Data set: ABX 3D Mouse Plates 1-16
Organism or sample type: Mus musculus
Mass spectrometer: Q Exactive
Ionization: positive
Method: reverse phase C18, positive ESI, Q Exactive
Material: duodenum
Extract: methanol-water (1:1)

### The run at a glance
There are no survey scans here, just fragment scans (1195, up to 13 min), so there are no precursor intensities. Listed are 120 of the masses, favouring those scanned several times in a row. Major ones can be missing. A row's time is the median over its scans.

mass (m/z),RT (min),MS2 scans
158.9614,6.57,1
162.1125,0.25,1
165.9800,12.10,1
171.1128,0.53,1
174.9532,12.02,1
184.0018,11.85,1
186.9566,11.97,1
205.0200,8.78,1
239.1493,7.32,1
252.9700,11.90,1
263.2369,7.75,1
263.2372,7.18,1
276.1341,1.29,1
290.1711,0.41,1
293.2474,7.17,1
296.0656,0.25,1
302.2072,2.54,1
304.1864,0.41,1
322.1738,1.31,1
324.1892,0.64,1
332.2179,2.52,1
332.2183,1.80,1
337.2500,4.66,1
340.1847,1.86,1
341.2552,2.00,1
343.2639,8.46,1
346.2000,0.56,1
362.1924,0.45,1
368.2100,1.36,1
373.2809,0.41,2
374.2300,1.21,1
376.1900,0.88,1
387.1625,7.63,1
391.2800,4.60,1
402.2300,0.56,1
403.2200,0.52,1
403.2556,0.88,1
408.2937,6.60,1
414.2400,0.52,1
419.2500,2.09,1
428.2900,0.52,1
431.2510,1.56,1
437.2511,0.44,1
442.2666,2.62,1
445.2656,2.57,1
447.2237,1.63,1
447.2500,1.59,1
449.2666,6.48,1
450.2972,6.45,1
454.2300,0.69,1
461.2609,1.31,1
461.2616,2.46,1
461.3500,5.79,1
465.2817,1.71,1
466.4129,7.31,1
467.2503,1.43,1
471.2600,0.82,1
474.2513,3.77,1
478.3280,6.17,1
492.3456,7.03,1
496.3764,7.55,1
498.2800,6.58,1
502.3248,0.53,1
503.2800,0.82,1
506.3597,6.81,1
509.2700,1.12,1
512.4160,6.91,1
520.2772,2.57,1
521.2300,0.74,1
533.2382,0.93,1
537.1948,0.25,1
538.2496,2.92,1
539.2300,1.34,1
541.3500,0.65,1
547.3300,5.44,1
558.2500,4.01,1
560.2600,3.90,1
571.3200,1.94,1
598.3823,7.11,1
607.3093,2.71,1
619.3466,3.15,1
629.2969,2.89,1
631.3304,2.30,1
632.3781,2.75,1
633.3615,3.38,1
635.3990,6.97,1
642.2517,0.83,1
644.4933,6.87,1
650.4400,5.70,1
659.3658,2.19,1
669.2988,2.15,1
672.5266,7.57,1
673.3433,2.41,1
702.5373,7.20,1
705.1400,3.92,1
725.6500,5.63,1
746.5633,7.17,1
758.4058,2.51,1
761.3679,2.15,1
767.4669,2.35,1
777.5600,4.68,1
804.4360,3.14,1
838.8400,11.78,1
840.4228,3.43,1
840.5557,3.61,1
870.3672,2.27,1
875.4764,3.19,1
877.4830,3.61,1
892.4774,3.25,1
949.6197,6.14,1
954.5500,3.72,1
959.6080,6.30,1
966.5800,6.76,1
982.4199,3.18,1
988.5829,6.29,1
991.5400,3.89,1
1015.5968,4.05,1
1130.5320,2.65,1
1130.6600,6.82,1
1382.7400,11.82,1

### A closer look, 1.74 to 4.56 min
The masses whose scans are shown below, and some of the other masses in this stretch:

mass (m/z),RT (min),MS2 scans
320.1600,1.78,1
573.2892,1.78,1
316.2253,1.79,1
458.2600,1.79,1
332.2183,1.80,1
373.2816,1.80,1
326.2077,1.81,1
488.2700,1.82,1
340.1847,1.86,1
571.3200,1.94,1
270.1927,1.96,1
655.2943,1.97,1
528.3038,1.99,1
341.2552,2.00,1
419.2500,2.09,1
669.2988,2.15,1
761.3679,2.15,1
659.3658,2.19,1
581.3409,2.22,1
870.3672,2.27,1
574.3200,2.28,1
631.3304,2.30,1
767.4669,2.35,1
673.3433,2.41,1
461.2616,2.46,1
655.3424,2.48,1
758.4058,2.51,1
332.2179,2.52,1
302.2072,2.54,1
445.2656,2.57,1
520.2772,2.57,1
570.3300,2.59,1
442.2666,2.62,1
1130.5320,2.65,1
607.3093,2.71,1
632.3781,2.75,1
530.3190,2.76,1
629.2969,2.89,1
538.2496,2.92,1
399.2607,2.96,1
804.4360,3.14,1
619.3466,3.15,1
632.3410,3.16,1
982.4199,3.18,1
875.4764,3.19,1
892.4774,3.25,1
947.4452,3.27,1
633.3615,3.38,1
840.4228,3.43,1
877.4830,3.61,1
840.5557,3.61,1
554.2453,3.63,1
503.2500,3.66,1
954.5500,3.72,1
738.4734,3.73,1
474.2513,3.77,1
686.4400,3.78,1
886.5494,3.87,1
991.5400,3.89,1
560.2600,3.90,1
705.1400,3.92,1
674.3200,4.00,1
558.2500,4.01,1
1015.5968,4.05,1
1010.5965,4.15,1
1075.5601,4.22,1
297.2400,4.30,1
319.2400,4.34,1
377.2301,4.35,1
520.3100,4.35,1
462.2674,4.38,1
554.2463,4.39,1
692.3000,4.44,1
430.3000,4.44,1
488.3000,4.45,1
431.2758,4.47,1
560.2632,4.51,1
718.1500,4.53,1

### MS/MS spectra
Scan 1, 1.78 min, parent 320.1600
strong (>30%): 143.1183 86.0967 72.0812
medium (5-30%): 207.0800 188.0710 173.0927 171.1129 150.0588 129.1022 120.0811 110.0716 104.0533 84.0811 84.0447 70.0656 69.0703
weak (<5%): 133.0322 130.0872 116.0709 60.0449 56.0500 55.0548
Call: [M+H]+ of C16H21N3O4; a weak lead is Pro-Gly-Phe, O=C(CNC(=O)C1CCCN1)NC(Cc1ccccc1)C(=O)O or something close to it. This scan alone may not settle the call.
Annotated peaks: m/z 69.0703 C5H9+; m/z 70.0656 C4H8N+; m/z 72.0812 C4H10N+; m/z 84.0447 C4H6NO+; m/z 84.0811 C5H10N+; m/z 86.0967 C5H12N+; m/z 110.0716 C5H8N3+; m/z 120.0811 C8H10N+; m/z 143.1183 C7H15N2O+; m/z 171.1129 C8H15N2O2+; m/z 173.0927 C7H13N2O3+; m/z 188.0710 C11H10NO2+; m/z 207.0800 C15H11O+

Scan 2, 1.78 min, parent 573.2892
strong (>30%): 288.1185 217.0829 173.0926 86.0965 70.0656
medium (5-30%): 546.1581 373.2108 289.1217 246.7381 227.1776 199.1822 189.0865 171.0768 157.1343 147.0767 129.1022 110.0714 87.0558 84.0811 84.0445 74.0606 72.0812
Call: Best ion formula, uncertain: C24H41N6O10+.
Annotated peaks: m/z 70.0656 C4H8N+; m/z 72.0812 C4H10N+; m/z 74.0606 C3H8NO+; m/z 84.0445 C4H6NO+; m/z 84.0811 C5H10N+; m/z 86.0965 C5H12N+; m/z 87.0558 C3H7N2O+; m/z 110.0714 C5H8N3+; m/z 147.0767 C5H11N2O3+; m/z 157.1343 C8H17N2O+; m/z 171.0768 C7H11N2O3+; m/z 173.0926 C7H13N2O3+; m/z 189.0865 C7H13N2O4+; m/z 288.1185 C11H18N3O6+

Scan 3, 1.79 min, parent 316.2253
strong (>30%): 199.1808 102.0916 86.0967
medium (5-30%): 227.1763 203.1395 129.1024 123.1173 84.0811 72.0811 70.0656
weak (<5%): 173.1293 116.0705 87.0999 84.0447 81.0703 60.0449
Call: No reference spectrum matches. No confident formula. Fragments with one fitting formula: 123.1173 C9H15+, 102.0916 C5H12NO+, 86.0967 C5H12N+, 84.0811 C5H10N+, 72.0811 C4H10N+, 70.0656 C4H8N+. Possible markers: 86.0967 (leucine or isoleucine immonium).

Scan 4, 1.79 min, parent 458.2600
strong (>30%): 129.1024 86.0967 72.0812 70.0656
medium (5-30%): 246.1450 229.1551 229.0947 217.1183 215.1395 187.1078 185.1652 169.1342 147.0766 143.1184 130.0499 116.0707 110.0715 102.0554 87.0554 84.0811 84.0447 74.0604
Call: Best ion formula, uncertain: C20H36N5O7+. This ion alone may not settle the call.
Annotated peaks: m/z 70.0656 C4H8N+; m/z 72.0812 C4H10N+; m/z 74.0604 C3H8NO+; m/z 84.0447 C4H6NO+; m/z 84.0811 C5H10N+; m/z 86.0967 C5H12N+; m/z 87.0554 C3H7N2O+; m/z 102.0554 C4H8NO2+; m/z 110.0715 C5H8N3+; m/z 116.0707 C5H10NO2+; m/z 130.0499 C5H8NO3+; m/z 143.1184 C7H15N2O+; m/z 147.0766 C5H11N2O3+; m/z 169.1342 C9H17N2O+; m/z 185.1652 C10H21N2O+; m/z 187.1078 C8H15N2O3+; m/z 215.1395 C10H19N2O3+; m/z 217.1183 C9H17N2O4+; m/z 229.1551 C11H21N2O3+; m/z 246.1450 C10H20N3O4+

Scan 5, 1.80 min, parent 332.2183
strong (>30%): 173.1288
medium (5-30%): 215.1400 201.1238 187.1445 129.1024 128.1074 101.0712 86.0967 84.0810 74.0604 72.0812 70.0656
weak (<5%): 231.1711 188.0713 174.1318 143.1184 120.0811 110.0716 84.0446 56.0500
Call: Likely formula C15H29N3O5 ([M+H]+, ion C15H30N3O5+).
Structure candidates for C15H29N3O5 [M+H]+, most likely first: Thr-Val-Leu, CC(C)CC(NC(=O)C(NC(=O)C(N)C(C)O)C(C)C)C(=O)O: 0.20; Thr-Val-Ile, CCC(C)C(NC(=O)C(NC(=O)C(N)C(C)O)C(C)C)C(=O)O: 0.14; none of these: 0.66
Annotated peaks: m/z 70.0656 C4H8N+; m/z 72.0812 C4H10N+; m/z 74.0604 C3H8NO+; m/z 84.0446 C4H6NO+; m/z 84.0810 C5H10N+; m/z 86.0967 C5H12N+; m/z 101.0712 C4H9N2O+; m/z 128.1074 C7H14NO+; m/z 173.1288 C8H17N2O2+; m/z 187.1445 C9H19N2O2+; m/z 201.1238 C9H17N2O3+; m/z 215.1400 C10H19N2O3+

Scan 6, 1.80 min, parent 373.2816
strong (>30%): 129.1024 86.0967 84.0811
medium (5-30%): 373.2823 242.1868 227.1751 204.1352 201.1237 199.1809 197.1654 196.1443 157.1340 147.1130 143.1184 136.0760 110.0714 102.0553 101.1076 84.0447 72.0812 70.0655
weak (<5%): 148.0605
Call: [M+H]+ of C18H36N4O4; a weak lead is Lys-Ile-Leu, CCC(C)C(NC(=O)C(N)CCCCN)C(=O)NC(CC(C)C)C(=O)O or something close to it. Class: Polypeptides.
Annotated peaks: m/z 70.0655 C4H8N+; m/z 72.0812 C4H10N+; m/z 84.0447 C4H6NO+; m/z 84.0811 C5H10N+; m/z 86.0967 C5H12N+; m/z 101.1076 C5H13N2+; m/z 102.0553 C4H8NO2+; m/z 110.0714 C5H8N3+; m/z 136.0760 C8H10NO+; m/z 143.1184 C7H15N2O+; m/z 147.1130 C6H15N2O2+; m/z 148.0605 C5H10NO4+; m/z 157.1340 C8H17N2O+; m/z 196.1443 C10H18N3O+; m/z 197.1654 C11H21N2O+; m/z 199.1809 C11H23N2O+; m/z 201.1237 C9H17N2O3+; m/z 204.1352 C8H18N3O3+; m/z 227.1751 C12H23N2O2+; m/z 242.1868 C12H24N3O2+; m/z 373.2823 C18H37N4O4+ precursor

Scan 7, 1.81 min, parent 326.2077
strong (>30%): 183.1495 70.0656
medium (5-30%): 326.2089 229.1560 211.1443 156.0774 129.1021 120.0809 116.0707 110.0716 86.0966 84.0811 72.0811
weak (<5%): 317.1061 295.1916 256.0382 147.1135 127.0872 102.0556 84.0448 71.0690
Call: [M+H]+ of C16H27N3O4; a weak lead is Pro-Ile-Pro, CCC(C)C(NC(=O)C1CCCN1)C(=O)N1CCCC1C(=O)O or something close to it.
Structure candidates for C16H27N3O4 [M+H]+, most likely first: Pro-Ile-Pro, CCC(C)C(NC(=O)C1CCCN1)C(=O)N1CCCC1C(=O)O: 0.39; Pro-Leu-Pro, CC(C)CC(NC(=O)C1CCCN1)C(=O)N1CCCC1C(=O)O: 0.07; Ile-Pro-Pro, CCC(C)C(N)C(=O)N1CCCC1C(=O)N1CCCC1C(=O)O: 0.04; none of these: 0.50
Annotated peaks: m/z 70.0656 C4H8N+; m/z 72.0811 C4H10N+; m/z 84.0811 C5H10N+; m/z 86.0966 C5H12N+; m/z 110.0716 C5H8N3+; m/z 116.0707 C5H10NO2+; m/z 120.0809 C8H10N+; m/z 156.0774 C6H10N3O2+; m/z 183.1495 C10H19N2O+; m/z 211.1443 C11H19N2O2+; m/z 229.1560 C11H21N2O3+ loss of C5H7NO; m/z 326.2089 C16H28N3O4+ precursor

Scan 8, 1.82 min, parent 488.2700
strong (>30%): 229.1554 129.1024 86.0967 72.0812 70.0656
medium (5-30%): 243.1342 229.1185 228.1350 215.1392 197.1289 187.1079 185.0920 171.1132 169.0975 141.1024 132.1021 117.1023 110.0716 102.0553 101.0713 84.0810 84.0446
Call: Best ion formula, uncertain: C21H38N5O8+.
Annotated peaks: m/z 70.0656 C4H8N+; m/z 72.0812 C4H10N+; m/z 84.0446 C4H6NO+; m/z 84.0810 C5H10N+; m/z 86.0967 C5H12N+; m/z 101.0713 C4H9N2O+; m/z 102.0553 C4H8NO2+; m/z 110.0716 C5H8N3+; m/z 117.1023 C5H13N2O+; m/z 132.1021 C6H14NO2+; m/z 141.1024 C7H13N2O+; m/z 169.0975 C8H13N2O2+; m/z 171.1132 C8H15N2O2+; m/z 185.0920 C8H13N2O3+; m/z 187.1079 C8H15N2O3+; m/z 197.1289 C10H17N2O2+; m/z 215.1392 C10H19N2O3+; m/z 228.1350 C10H18N3O3+; m/z 229.1185 C10H17N2O4+; m/z 229.1554 C11H21N2O3+; m/z 243.1342 C11H19N2O4+

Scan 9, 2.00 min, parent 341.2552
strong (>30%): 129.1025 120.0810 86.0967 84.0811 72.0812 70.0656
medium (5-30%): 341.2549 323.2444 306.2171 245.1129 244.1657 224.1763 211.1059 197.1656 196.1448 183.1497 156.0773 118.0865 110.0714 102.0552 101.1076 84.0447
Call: Best ion formula, uncertain: C17H33N4O3+.
Annotated peaks: m/z 70.0656 C4H8N+; m/z 72.0812 C4H10N+; m/z 84.0447 C4H6NO+; m/z 84.0811 C5H10N+; m/z 86.0967 C5H12N+; m/z 101.1076 C5H13N2+; m/z 102.0552 C4H8NO2+; m/z 110.0714 C5H8N3+; m/z 118.0865 C5H12NO2+; m/z 120.0810 C8H10N+; m/z 156.0773 C6H10N3O2+; m/z 183.1497 C10H19N2O+; m/z 196.1448 C10H18N3O+; m/z 197.1656 C11H21N2O+; m/z 224.1763 C12H22N3O+; m/z 244.1657 C11H22N3O3+ loss of C6H11N; m/z 306.2171 C17H28N3O2+ loss of H2O + NH3; m/z 323.2444 C17H31N4O2+ loss of H2O; m/z 341.2549 C17H33N4O3+ precursor

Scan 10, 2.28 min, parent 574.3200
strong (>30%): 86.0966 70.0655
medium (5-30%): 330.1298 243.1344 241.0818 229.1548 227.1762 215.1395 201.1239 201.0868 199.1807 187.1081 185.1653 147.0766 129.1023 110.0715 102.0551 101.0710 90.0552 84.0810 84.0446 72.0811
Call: The ion is C24H44N7O9+. This ion alone may not settle the call.
Annotated peaks: m/z 70.0655 C4H8N+; m/z 72.0811 C4H10N+; m/z 84.0446 C4H6NO+; m/z 84.0810 C5H10N+; m/z 86.0966 C5H12N+; m/z 90.0552 C3H8NO2+; m/z 101.0710 C4H9N2O+; m/z 102.0551 C4H8NO2+; m/z 110.0715 C5H8N3+; m/z 147.0766 C5H11N2O3+; m/z 185.1653 C10H21N2O+; m/z 187.1081 C8H15N2O3+; m/z 199.1807 C11H23N2O+; m/z 201.0868 C8H13N2O4+; m/z 201.1239 C9H17N2O3+; m/z 215.1395 C10H19N2O3+; m/z 227.1762 C12H23N2O2+; m/z 229.1548 C11H21N2O3+; m/z 241.0818 C10H13N2O5+; m/z 243.1344 C11H19N2O4+; m/z 330.1298 C13H20N3O7+

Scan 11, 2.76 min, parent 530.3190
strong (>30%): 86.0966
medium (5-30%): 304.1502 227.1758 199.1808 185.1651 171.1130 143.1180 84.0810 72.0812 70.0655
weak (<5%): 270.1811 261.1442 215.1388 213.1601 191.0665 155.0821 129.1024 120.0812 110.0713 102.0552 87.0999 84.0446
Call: Likely formula C24H43N5O8 ([M+H]+, ion C24H44N5O8+).
Annotated peaks: m/z 70.0655 C4H8N+; m/z 72.0812 C4H10N+; m/z 84.0446 C4H6NO+; m/z 84.0810 C5H10N+; m/z 86.0966 C5H12N+; m/z 143.1180 C7H15N2O+; m/z 171.1130 C8H15N2O2+; m/z 185.1651 C10H21N2O+; m/z 199.1808 C11H23N2O+; m/z 227.1758 C12H23N2O2+; m/z 270.1811 C13H24N3O3+; m/z 304.1502 C12H22N3O6+

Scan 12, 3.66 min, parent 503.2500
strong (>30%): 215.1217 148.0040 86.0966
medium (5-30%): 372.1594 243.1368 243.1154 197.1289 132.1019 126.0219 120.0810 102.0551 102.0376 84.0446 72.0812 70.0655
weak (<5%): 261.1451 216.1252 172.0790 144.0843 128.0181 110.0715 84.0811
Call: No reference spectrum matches. No confident formula. Fragments with one fitting formula: 132.1019 C6H14NO2+, 120.0810 C8H10N+, 102.0551 C4H8NO2+, 86.0966 C5H12N+, 84.0446 C4H6NO+, 72.0812 C4H10N+, 70.0655 C4H8N+. Possible markers: 86.0966 (leucine or isoleucine immonium), 70.0655 (proline immonium).

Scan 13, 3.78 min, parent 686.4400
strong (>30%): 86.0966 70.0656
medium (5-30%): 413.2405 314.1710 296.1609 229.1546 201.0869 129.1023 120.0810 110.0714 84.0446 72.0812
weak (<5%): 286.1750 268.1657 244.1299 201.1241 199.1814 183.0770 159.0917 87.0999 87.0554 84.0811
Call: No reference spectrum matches. No confident formula. Fragments with one fitting formula: 120.0810 C8H10N+, 110.0714 C5H8N3+, 86.0966 C5H12N+, 84.0446 C4H6NO+, 72.0812 C4H10N+, 70.0656 C4H8N+. Possible markers: 120.0810 (phenylalanine immonium), 86.0966 (leucine or isoleucine immonium), 70.0656 (proline immonium).

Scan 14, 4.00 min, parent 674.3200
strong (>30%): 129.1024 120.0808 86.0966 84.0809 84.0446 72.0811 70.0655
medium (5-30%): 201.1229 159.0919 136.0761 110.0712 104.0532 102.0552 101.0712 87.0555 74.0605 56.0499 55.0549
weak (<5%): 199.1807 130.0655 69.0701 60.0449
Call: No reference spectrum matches. Candidate ion formulas, none certain: C37H48N5O3S2+, score 0.21. Fragments with one fitting formula: 159.0919 C10H11N2+, 136.0761 C8H10NO+, 120.0808 C8H10N+, 110.0712 C5H8N3+, 102.0552 C4H8NO2+, 101.0712 C4H9N2O+, 87.0555 C3H7N2O+, 86.0966 C5H12N+, 84.0809 C5H10N+, 84.0446 C4H6NO+, 74.0605 C3H8NO+, 72.0811 C4H10N+, 70.0655 C4H8N+, 56.0499 C3H6N+, 55.0549 C4H7+. Possible markers: 136.0761 (tyrosine immonium), 120.0808 (phenylalanine immonium), 110.0712 (histidine immonium).

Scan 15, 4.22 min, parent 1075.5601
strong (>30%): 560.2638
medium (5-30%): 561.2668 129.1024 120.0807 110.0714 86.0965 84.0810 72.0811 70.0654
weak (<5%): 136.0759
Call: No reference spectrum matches. No confident formula. Fragments with one fitting formula: 120.0807 C8H10N+, 110.0714 C5H8N3+, 86.0965 C5H12N+, 84.0810 C5H10N+, 72.0811 C4H10N+, 70.0654 C4H8N+. Possible markers: 86.0965 (leucine or isoleucine immonium).

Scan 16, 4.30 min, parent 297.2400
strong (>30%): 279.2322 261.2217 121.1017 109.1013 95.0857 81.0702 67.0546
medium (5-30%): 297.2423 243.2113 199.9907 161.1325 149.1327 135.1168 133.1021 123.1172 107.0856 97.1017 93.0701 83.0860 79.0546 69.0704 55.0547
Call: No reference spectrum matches. No confident formula. Fragments with one fitting formula: 97.1017 C7H13+, 95.0857 C7H11+, 93.0701 C7H9+, 83.0860 C6H11+, 81.0702 C6H9+, 79.0546 C6H7+, 69.0704 C5H9+, 67.0546 C5H7+, 55.0547 C4H7+.

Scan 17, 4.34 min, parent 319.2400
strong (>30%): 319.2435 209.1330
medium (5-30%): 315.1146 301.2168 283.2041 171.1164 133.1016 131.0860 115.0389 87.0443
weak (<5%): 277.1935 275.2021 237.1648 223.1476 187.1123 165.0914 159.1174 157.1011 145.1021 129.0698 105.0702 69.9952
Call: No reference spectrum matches. No confident formula. Neutral losses: C3H6 to 277.1935. Fragments with one fitting formula: 171.1164 C13H15+, 159.1174 C12H15+, 157.1011 C12H13+, 145.1021 C11H13+, 133.1016 C10H13+, 131.0860 C10H11+, 129.0698 C10H9+, 115.0389 C5H7O3+, 105.0702 C8H9+, 87.0443 C4H7O2+.

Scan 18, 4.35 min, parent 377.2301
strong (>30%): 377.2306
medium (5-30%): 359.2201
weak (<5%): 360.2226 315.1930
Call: [M+Na]+ of C20H34O5; best candidate, uncertain: dinoprost, CCCCCC(O)C=CC1C(O)CC(O)C1CC=CCCCC(=O)O. Class: Fatty Acyls.
Structure candidates for C20H34O5 [M+Na]+, most likely first: dinoprost, CCCCCC(O)C=CC1C(O)CC(O)C1CC=CCCCC(=O)O: 0.65; 5-F2c-IsoP, CCCCCC=CCC1C(O)CC(O)C1C=CC(O)CCCC(=O)O: 0.08; CCC(O)C=CC1C(O)CC(O)C1CC=CCCCCCCC(=O)O: 0.05; 11-epi-8-F2t-IsoP, CCCCCC1C(O)CC(O)C1C=CC(O)CC=CCCCC(=O)O: 0.05; CCCCCC=CCC(O)C=CC1C(O)CC(O)C1CCCC(=O)O: 0.04; none of these: 0.13
Annotated peaks: m/z 315.1930 C18H28NaO3+ loss of C2H6O2; m/z 359.2201 C20H32NaO4+ loss of H2O; m/z 377.2306 C20H34NaO5+ precursor

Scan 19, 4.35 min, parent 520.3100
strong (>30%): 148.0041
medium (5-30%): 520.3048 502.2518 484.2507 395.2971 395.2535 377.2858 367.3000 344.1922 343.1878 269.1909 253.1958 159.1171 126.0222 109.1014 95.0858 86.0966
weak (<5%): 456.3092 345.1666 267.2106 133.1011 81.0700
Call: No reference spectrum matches. No confident formula. Fragments with one fitting formula: 159.1171 C12H15+, 109.1014 C8H13+, 95.0858 C7H11+, 86.0966 C5H12N+.

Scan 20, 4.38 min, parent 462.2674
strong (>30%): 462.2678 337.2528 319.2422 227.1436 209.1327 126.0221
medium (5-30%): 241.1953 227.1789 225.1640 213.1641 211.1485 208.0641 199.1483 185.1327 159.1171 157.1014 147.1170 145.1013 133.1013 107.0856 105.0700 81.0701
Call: Best ion formula, uncertain: C26H40NO4S+.
Annotated peaks: m/z 81.0701 C6H9+; m/z 105.0700 C8H9+; m/z 107.0856 C8H11+; m/z 126.0221 C2H8NO3S+; m/z 133.1013 C10H13+; m/z 145.1013 C11H13+; m/z 147.1170 C11H15+; m/z 157.1014 C12H13+; m/z 159.1171 C12H15+; m/z 185.1327 C14H17+; m/z 199.1483 C15H19+; m/z 208.0641 C7H14NO4S+; m/z 209.1327 C16H17+; m/z 211.1485 C16H19+; m/z 213.1641 C16H21+; m/z 225.1640 C17H21+; m/z 227.1436 C16H19O+; m/z 227.1789 C17H23+; m/z 241.1953 C18H25+; m/z 319.2422 C24H31+; m/z 337.2528 C24H33O+; m/z 462.2678 C26H40NO4S+ precursor

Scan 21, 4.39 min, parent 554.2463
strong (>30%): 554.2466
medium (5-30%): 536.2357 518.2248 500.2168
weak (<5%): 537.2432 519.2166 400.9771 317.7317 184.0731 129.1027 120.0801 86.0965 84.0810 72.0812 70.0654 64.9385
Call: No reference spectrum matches. Candidate ion formulas, none certain: C27H37N3NaO8+, score 0.27; C30H34F2N3O5+, score 0.17; C27H35F3N3O6+, score 0.11. Neutral losses: H2O to 536.2357, 2 H2O to 518.2248, 3 H2O to 500.2168. Fragments with one fitting formula: 86.0965 C5H12N+, 84.0810 C5H10N+, 72.0812 C4H10N+, 70.0654 C4H8N+.

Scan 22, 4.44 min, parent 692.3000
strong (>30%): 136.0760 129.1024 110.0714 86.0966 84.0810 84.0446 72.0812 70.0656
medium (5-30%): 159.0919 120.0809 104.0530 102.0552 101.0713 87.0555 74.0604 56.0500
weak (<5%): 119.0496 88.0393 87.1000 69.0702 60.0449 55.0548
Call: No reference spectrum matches. Candidate ion formulas, none certain: C37H46N3O8S+, score 0.09. Fragments with one fitting formula: 159.0919 C10H11N2+, 136.0760 C8H10NO+, 120.0809 C8H10N+, 110.0714 C5H8N3+, 102.0552 C4H8NO2+, 101.0713 C4H9N2O+, 87.0555 C3H7N2O+, 86.0966 C5H12N+, 84.0810 C5H10N+, 84.0446 C4H6NO+, 74.0604 C3H8NO+, 72.0812 C4H10N+, 70.0656 C4H8N+, 56.0500 C3H6N+. Possible markers: 136.0760 (tyrosine immonium), 120.0809 (phenylalanine immonium), 110.0714 (histidine immonium).

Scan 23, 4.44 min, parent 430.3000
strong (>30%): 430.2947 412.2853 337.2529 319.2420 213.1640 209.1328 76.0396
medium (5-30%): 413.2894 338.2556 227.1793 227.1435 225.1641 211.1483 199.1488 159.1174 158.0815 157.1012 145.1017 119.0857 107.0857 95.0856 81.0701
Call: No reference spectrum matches. No confident formula. Fragments with one fitting formula: 159.1174 C12H15+, 158.0815 C7H12NO3+, 157.1012 C12H13+, 145.1017 C11H13+, 119.0857 C9H11+, 107.0857 C8H11+, 95.0856 C7H11+, 81.0701 C6H9+, 76.0396 C2H6NO2+.

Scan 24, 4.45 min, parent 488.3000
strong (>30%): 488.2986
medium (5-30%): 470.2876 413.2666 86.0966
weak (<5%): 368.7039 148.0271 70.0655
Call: Likely glycocholic acid, CC(CCC(=O)NCC(=O)O)C1CCC2C3C(O)CC4CC(O)CCC4(C)C3CC(O)C12C or a close isomer (C26H43NO6, [M+Na]+). Class: Steroids and steroid derivatives.
Annotated peaks: m/z 70.0655 C4H8N+; m/z 86.0966 C5H12N+; m/z 413.2666 C24H38NaO4+ loss of C2H5NO2; m/z 470.2876 C26H41NNaO5+ loss of H2O; m/z 488.2986 C26H43NNaO6+ precursor

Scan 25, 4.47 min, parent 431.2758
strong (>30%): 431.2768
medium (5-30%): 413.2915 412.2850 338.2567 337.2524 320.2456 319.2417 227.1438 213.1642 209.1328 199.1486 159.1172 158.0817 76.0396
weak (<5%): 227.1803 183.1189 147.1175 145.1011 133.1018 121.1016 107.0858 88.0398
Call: Best ion formula, uncertain: C24H40NaO5+.
Annotated peaks: m/z 107.0858 C8H11+; m/z 121.1016 C9H13+; m/z 133.1018 C10H13+; m/z 145.1011 C11H13+; m/z 147.1175 C11H15+; m/z 159.1172 C12H15+; m/z 199.1486 C15H19+; m/z 209.1328 C16H17+; m/z 213.1642 C16H21+; m/z 227.1438 C16H19O+; m/z 227.1803 C17H23+; m/z 337.2524 C24H33O+; m/z 431.2768 C24H40NaO5+ precursor

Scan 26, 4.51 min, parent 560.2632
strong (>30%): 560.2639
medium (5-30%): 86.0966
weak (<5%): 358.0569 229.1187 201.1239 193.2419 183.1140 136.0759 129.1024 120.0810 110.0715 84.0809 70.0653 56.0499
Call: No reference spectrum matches. No confident formula. Fragments with one fitting formula: 136.0759 C8H10NO+, 120.0810 C8H10N+, 110.0715 C5H8N3+, 86.0966 C5H12N+, 84.0809 C5H10N+, 70.0653 C4H8N+. Possible markers: 136.0759 (tyrosine immonium), 86.0966 (leucine or isoleucine immonium), 84.0809 (lysine or pipecolate immonium).

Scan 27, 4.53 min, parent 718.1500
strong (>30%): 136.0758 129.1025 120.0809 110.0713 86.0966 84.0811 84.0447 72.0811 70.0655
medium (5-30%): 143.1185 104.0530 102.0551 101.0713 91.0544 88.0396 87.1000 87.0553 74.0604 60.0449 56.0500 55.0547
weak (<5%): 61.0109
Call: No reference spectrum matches. No confident formula. Fragments with one fitting formula: 143.1185 C7H15N2O+, 136.0758 C8H10NO+, 120.0809 C8H10N+, 110.0713 C5H8N3+, 102.0551 C4H8NO2+, 101.0713 C4H9N2O+, 91.0544 C7H7+, 88.0396 C3H6NO2+, 87.0553 C3H7N2O+, 86.0966 C5H12N+, 84.0811 C5H10N+, 84.0447 C4H6NO+, 74.0604 C3H8NO+, 72.0811 C4H10N+, 70.0655 C4H8N+, 60.0449 C2H6NO+, 56.0500 C3H6N+, 55.0547 C4H7+. Possible markers: 136.0758 (tyrosine immonium), 120.0809 (phenylalanine immonium), 110.0713 (histidine immonium).

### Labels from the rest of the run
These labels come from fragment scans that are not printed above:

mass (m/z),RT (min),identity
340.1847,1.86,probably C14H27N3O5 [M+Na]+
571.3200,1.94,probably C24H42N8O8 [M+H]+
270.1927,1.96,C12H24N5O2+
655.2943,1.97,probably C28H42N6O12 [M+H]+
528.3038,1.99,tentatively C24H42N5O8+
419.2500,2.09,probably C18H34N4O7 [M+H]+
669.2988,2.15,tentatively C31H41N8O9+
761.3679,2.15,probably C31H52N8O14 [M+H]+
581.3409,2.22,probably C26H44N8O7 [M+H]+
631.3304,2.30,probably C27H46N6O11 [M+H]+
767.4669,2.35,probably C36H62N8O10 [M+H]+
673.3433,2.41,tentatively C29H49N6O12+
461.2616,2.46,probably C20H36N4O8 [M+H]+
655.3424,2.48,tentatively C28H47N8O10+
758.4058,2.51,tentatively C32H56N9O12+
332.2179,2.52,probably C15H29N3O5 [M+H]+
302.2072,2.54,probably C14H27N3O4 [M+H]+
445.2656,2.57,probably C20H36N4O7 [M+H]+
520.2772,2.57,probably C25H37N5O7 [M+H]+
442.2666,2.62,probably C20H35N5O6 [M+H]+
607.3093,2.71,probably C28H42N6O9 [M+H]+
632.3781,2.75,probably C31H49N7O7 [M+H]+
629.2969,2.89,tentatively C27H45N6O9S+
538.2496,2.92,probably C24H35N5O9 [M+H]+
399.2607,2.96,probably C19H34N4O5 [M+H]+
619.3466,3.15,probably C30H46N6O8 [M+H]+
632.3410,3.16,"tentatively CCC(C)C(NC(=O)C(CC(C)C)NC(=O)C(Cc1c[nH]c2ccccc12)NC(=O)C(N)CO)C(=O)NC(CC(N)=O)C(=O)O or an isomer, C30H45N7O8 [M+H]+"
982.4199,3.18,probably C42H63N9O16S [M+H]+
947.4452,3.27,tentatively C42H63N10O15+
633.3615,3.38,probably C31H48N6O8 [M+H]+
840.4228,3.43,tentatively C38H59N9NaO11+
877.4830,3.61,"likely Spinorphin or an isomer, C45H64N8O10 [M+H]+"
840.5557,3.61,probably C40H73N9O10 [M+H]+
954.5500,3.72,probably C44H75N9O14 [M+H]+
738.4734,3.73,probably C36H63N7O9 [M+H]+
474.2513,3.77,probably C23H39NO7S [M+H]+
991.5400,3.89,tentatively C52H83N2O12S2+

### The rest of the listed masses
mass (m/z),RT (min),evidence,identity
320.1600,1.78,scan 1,"tentatively Pro-Gly-Phe or an isomer, C16H21N3O4 [M+H]+"
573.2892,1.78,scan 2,tentatively C24H41N6O10+
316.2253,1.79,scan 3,unknown
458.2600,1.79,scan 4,tentatively C20H36N5O7+
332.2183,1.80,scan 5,probably C15H29N3O5 [M+H]+
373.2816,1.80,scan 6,"tentatively Lys-Ile-Leu or an isomer, C18H36N4O4 [M+H]+"
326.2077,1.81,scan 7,"tentatively Pro-Ile-Pro or an isomer, C16H27N3O4 [M+H]+"
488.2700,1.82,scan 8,tentatively C21H38N5O8+
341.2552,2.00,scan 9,tentatively C17H33N4O3+
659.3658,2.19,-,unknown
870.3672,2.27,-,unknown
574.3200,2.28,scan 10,probably C24H44N7O9+
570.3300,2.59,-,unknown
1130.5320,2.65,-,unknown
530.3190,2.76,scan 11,probably C24H43N5O8 [M+H]+
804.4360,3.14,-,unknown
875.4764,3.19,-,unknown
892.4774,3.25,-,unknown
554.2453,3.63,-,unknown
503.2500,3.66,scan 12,unknown
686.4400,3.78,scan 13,unknown
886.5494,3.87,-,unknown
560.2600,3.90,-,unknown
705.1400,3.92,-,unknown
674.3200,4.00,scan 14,unknown
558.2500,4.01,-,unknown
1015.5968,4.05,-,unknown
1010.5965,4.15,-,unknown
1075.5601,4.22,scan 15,unknown
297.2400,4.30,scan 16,unknown
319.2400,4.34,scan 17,unknown
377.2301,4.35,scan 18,"tentatively dinoprost, C20H34O5 [M+Na]+"
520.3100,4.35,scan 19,unknown
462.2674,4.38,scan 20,tentatively C26H40NO4S+
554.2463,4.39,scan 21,unknown
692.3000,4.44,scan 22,unknown
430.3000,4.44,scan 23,unknown
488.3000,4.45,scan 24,"likely glycocholic acid or an isomer, C26H43NO6 [M+Na]+"
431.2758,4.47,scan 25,tentatively C24H40NaO5+
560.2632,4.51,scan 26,unknown
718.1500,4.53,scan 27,unknown